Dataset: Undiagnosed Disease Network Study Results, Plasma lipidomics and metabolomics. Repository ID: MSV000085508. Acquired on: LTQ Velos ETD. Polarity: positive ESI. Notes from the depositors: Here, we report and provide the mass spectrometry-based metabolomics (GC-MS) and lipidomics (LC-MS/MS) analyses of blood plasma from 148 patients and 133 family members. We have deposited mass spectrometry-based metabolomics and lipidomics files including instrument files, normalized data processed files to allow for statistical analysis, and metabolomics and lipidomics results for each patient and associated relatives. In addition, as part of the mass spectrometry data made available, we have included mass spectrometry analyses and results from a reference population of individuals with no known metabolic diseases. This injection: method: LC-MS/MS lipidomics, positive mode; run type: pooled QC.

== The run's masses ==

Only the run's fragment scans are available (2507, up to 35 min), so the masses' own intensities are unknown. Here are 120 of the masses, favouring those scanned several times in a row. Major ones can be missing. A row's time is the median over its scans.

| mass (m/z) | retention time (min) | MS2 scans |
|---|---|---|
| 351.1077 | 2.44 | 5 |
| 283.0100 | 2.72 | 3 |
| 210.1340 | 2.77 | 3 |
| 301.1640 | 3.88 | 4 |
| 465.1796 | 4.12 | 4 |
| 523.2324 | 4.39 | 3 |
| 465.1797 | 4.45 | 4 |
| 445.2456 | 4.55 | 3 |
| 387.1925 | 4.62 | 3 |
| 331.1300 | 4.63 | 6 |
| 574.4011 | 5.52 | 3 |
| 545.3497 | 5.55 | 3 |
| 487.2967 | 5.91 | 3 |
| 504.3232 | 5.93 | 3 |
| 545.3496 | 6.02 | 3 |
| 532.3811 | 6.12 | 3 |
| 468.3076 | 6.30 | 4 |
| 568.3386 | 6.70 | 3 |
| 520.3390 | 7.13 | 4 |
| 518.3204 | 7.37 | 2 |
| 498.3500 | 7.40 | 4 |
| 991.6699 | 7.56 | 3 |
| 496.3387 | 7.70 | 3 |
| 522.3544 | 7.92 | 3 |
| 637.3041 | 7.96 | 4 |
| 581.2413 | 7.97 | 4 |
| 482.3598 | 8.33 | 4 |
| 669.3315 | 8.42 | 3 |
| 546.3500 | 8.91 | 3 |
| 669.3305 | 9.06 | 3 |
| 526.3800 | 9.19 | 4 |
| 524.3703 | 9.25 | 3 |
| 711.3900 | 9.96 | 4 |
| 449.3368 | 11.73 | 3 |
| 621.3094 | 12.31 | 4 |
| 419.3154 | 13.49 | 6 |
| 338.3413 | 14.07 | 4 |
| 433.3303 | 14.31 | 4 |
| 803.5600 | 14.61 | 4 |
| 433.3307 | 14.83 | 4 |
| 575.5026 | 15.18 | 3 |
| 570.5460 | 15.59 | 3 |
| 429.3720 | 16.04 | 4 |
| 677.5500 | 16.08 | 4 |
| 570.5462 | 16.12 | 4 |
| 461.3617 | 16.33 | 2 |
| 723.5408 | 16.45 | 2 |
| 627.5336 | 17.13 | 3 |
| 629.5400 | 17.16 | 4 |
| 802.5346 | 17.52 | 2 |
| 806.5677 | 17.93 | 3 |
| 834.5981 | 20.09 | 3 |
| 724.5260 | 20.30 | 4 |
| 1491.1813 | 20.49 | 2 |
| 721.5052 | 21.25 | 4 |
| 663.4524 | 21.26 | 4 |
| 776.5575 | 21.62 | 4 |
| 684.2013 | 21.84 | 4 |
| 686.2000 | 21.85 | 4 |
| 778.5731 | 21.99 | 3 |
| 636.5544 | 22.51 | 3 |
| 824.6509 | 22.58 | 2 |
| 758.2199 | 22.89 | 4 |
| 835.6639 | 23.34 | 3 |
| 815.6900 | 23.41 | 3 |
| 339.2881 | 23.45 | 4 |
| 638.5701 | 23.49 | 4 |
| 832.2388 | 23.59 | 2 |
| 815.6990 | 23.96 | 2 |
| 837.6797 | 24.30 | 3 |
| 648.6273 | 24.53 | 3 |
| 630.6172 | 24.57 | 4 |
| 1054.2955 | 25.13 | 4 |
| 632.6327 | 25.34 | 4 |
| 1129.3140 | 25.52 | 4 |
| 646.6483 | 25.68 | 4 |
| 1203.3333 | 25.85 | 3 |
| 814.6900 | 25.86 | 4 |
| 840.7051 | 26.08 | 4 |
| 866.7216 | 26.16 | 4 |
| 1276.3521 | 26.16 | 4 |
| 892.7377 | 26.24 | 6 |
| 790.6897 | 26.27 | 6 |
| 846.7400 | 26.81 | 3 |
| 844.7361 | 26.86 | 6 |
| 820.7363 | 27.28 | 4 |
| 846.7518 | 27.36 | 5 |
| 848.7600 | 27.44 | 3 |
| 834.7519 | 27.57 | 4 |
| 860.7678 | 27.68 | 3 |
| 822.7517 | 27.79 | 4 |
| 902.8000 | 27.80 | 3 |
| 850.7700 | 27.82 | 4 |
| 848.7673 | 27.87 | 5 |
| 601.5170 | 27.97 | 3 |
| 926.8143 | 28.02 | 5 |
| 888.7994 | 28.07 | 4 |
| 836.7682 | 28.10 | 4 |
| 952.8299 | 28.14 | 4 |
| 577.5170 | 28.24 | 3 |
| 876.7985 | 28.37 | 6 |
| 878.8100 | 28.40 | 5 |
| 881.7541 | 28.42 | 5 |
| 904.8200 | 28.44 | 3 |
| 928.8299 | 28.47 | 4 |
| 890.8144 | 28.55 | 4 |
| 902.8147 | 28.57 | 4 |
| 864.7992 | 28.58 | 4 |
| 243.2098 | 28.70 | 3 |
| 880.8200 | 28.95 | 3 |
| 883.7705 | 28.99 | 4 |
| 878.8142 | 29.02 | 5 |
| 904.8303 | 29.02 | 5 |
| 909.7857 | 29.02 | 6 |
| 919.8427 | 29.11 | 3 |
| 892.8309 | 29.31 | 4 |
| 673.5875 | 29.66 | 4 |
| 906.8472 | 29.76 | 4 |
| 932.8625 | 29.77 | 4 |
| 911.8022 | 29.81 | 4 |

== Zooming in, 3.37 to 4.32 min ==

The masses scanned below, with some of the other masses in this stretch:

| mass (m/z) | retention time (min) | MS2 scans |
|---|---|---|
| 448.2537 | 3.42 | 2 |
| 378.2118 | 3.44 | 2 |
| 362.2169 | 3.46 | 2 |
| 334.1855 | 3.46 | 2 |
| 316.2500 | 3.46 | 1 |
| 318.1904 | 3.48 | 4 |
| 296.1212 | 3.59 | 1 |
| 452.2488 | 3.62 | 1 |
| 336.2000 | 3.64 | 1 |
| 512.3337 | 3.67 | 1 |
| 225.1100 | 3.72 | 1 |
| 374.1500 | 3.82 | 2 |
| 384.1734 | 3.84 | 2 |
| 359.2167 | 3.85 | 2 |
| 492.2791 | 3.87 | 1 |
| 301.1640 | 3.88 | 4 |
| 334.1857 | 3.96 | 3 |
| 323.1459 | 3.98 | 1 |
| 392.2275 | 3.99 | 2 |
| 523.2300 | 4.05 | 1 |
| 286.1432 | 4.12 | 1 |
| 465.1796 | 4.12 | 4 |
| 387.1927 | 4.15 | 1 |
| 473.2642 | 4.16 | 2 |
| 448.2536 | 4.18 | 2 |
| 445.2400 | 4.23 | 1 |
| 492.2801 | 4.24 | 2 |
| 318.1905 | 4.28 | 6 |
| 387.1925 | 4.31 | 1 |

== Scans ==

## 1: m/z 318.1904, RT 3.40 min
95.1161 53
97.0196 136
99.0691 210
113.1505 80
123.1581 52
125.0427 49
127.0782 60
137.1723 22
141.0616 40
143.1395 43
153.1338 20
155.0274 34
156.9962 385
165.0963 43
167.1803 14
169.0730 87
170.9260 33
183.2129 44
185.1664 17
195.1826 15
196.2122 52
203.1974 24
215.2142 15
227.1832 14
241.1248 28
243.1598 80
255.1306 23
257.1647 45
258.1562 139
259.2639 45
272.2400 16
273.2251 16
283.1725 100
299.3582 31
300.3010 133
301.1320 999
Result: The ion is C15H28NO6+. This scan alone may not settle the call. Much of the strong signal is not assigned to this ion.

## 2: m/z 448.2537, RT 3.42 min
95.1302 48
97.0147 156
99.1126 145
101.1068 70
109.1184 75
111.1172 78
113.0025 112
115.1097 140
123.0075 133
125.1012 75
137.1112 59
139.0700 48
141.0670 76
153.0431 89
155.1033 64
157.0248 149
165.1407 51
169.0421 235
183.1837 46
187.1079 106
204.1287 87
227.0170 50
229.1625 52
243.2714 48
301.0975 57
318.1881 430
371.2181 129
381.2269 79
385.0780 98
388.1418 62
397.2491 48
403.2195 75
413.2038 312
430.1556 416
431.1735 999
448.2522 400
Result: Fragments with one fitting formula: 111.1172 C8H15+, 101.1068 C5H13N2+. No formula scored well. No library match.

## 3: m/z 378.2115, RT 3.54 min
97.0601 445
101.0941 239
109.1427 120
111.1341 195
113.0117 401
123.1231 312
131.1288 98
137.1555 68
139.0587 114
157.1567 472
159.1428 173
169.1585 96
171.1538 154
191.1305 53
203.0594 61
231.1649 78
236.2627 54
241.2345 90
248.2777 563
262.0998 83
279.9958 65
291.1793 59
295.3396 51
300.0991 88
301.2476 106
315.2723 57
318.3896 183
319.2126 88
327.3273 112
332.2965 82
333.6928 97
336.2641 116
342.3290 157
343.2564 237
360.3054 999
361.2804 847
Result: Best ion formula, uncertain: C17H32NO8+. This scan alone may not settle the call. Much of the strong signal is not assigned to this ion.

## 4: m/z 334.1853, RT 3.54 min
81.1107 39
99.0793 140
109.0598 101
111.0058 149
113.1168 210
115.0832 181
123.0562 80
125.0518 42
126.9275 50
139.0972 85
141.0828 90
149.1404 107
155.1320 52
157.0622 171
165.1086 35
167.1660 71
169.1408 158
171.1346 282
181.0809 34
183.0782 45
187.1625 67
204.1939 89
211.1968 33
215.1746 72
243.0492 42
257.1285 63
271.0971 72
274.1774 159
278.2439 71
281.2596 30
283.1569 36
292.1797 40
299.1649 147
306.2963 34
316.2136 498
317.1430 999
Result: The ion is C15H28NO7+. This scan alone may not settle the call. Much of the strong signal is not assigned to this ion.

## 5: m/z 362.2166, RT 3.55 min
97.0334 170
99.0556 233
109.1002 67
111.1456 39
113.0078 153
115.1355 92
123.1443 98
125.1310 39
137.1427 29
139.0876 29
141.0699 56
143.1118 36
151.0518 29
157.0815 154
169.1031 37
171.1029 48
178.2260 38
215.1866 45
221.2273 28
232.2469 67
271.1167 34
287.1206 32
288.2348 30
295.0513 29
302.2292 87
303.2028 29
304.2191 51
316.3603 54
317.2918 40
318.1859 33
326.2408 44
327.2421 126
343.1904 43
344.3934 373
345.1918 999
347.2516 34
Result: The ion is C17H32NO7+. This scan alone may not settle the call.

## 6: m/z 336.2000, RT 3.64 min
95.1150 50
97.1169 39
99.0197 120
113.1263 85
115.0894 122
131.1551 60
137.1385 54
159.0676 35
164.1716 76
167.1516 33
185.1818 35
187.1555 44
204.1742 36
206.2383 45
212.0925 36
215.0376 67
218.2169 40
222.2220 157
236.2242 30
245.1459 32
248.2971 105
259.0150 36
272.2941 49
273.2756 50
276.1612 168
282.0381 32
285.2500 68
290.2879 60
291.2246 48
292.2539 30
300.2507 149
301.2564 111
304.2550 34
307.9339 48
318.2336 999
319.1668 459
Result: Best ion formula, uncertain: C15H30NO7+. This scan alone may not settle the call.

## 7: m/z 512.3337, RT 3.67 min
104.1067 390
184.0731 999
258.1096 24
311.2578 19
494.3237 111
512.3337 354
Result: Tentatively the lipid LPC 16:0;O (C24H50NO8P, [M+H]+).
Peak assignments:
- 104.1067 C5H14NO+
- 184.0731 C5H15NO4P+
- 494.3237 C24H49NO7P+
- 512.3337 C24H51NO8P+ precursor

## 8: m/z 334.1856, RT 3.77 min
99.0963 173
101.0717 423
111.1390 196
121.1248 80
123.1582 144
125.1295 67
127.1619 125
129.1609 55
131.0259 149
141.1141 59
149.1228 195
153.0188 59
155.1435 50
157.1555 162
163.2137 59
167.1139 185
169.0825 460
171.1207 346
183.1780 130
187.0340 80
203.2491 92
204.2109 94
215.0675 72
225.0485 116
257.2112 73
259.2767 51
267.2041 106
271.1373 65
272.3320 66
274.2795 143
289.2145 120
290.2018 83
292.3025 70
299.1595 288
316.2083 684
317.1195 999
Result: The ion is C15H28NO7+. This scan alone may not settle the call. Much of the strong signal is not assigned to this ion.

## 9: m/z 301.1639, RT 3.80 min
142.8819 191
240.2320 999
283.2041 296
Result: Best ion formula, uncertain: C15H25O6+. Another ion of the same compound would help confirm this.

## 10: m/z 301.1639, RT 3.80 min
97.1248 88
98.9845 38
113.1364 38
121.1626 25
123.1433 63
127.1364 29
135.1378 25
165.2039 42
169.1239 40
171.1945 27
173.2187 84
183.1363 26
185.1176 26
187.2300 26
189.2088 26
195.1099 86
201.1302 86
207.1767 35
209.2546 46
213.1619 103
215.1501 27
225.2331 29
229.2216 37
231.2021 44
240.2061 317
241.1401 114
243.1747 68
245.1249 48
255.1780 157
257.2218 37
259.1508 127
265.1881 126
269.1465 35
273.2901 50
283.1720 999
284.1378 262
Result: Neutral losses: NH3 to 284.1378, HCl to 265.1881. No formula scored well. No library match.

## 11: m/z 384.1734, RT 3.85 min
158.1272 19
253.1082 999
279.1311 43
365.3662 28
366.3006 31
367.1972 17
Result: Best ion formula, uncertain: C21H26N3O2S+. This scan alone may not settle the call.

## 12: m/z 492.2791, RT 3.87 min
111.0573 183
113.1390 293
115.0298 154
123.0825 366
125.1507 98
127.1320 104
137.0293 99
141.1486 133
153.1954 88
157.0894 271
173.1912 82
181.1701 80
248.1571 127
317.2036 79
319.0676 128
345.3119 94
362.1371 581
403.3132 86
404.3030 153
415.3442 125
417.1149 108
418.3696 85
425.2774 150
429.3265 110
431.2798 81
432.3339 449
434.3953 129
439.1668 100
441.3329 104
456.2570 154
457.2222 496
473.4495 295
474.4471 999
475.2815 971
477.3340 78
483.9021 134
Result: The ion is C23H42NO10+. This scan alone may not settle the call.

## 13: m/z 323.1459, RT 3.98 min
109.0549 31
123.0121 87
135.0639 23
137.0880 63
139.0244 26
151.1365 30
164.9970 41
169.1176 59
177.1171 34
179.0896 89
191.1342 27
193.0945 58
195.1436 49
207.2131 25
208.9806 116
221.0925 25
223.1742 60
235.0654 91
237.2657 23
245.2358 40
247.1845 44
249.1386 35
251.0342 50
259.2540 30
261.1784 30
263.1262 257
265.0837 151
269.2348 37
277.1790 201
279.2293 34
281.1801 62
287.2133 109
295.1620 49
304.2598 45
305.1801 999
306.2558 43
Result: Best ion formula, uncertain: C15H24NaO6+. Another ion of the same compound would help confirm this.

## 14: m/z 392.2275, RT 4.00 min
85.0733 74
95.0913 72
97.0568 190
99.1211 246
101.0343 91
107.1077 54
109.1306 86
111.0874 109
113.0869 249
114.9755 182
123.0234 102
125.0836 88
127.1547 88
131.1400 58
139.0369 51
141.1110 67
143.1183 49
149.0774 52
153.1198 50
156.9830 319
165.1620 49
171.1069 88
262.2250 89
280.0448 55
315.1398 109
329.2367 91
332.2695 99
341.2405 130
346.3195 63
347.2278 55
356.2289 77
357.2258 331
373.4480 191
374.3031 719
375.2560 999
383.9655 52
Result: Best ion formula, uncertain: C18H34NO8+. This scan alone may not settle the call.

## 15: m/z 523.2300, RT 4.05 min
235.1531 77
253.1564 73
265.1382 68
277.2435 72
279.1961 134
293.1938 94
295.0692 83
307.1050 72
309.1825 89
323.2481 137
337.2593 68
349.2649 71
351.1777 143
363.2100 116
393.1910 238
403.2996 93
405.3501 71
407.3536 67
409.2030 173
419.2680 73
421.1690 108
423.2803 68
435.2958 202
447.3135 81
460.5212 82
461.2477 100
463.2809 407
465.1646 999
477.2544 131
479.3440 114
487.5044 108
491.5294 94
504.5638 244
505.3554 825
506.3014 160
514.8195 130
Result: Best ion formula, uncertain: C28H36NaO8+. This scan alone may not settle the call.

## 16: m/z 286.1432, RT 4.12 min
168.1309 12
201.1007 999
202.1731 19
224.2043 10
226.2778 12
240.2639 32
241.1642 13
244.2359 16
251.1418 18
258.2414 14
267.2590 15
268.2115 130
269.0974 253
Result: Best ion formula, uncertain: C17H20NO3+. This scan alone may not settle the call.

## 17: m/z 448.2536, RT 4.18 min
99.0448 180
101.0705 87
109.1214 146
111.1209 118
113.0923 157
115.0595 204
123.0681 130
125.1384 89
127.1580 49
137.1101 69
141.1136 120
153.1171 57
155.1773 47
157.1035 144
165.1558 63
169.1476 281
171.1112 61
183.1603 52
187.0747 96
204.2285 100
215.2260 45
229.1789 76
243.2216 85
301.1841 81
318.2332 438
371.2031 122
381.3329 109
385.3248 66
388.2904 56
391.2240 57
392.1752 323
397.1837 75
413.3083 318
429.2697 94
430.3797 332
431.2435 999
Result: Fragments with one fitting formula: 141.1136 C6H13N4+, 101.0705 C4H9N2O+. No formula scored well. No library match.

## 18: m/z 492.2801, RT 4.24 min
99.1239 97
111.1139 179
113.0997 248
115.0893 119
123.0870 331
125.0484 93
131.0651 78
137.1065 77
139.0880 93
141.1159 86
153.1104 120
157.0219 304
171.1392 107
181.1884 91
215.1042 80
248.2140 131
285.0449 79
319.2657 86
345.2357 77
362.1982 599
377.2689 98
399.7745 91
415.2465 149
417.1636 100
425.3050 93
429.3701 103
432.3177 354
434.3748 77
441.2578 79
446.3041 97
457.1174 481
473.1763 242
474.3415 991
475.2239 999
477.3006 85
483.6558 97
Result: The ion is C23H42NO10+. This scan alone may not settle the call.

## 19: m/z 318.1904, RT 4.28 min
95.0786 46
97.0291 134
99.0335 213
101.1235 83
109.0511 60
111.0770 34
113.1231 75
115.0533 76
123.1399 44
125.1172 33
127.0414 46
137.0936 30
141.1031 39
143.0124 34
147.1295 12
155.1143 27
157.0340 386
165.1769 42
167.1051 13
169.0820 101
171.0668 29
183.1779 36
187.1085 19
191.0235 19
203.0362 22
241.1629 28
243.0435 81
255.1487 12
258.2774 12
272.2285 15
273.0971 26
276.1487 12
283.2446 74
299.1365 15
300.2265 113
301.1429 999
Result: The ion is C15H28NO6+. This scan alone may not settle the call. Much of the strong signal is not assigned to this ion.

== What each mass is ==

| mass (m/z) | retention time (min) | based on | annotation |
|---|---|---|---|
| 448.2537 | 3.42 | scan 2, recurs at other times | unknown (perhaps background, or a peak's tail) |
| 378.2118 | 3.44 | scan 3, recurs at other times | tentatively C17H32NO8+ (the spectrum may be mixed) (perhaps background, or a peak's tail) |
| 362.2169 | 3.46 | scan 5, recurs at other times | probably C17H32NO7+ (perhaps background, or a peak's tail) |
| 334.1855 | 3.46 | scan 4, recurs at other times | probably C15H28NO7+ (the spectrum may be mixed) (perhaps background, or a peak's tail) |
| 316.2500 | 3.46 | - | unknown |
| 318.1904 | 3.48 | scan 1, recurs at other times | probably C15H28NO6+ (the spectrum may be mixed) (perhaps background, or a peak's tail) |
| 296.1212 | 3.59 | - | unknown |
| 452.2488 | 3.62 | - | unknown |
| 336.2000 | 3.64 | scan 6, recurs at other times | tentatively C15H30NO7+ (perhaps background, or a peak's tail) |
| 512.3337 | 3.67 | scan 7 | tentatively LPC 16:0;O, C24H50NO8P [M+H]+ |
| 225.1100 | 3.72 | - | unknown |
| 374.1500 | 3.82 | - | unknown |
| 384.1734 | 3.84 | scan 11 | tentatively C21H26N3O2S+ |
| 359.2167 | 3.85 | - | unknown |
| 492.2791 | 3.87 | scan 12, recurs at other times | probably C23H42NO10+ (perhaps background, or a peak's tail) |
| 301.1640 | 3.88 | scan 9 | tentatively C15H25O6+ |
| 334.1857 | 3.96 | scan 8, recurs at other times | probably C15H28NO7+ (the spectrum may be mixed) (perhaps background, or a peak's tail) |
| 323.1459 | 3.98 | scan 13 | tentatively C15H24NaO6+ |
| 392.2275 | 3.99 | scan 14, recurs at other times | tentatively C18H34NO8+ (perhaps background, or a peak's tail) |
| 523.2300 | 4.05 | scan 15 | tentatively C28H36NaO8+ |
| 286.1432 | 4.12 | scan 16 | tentatively C17H20NO3+ |
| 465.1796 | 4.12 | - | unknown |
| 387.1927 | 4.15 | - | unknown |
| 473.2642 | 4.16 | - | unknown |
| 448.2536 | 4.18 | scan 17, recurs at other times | unknown (perhaps background, or a peak's tail) |
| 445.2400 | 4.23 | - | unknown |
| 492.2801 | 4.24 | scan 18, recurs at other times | probably C23H42NO10+ (perhaps background, or a peak's tail) |
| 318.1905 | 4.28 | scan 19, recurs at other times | probably C15H28NO6+ (the spectrum may be mixed) (perhaps background, or a peak's tail) |
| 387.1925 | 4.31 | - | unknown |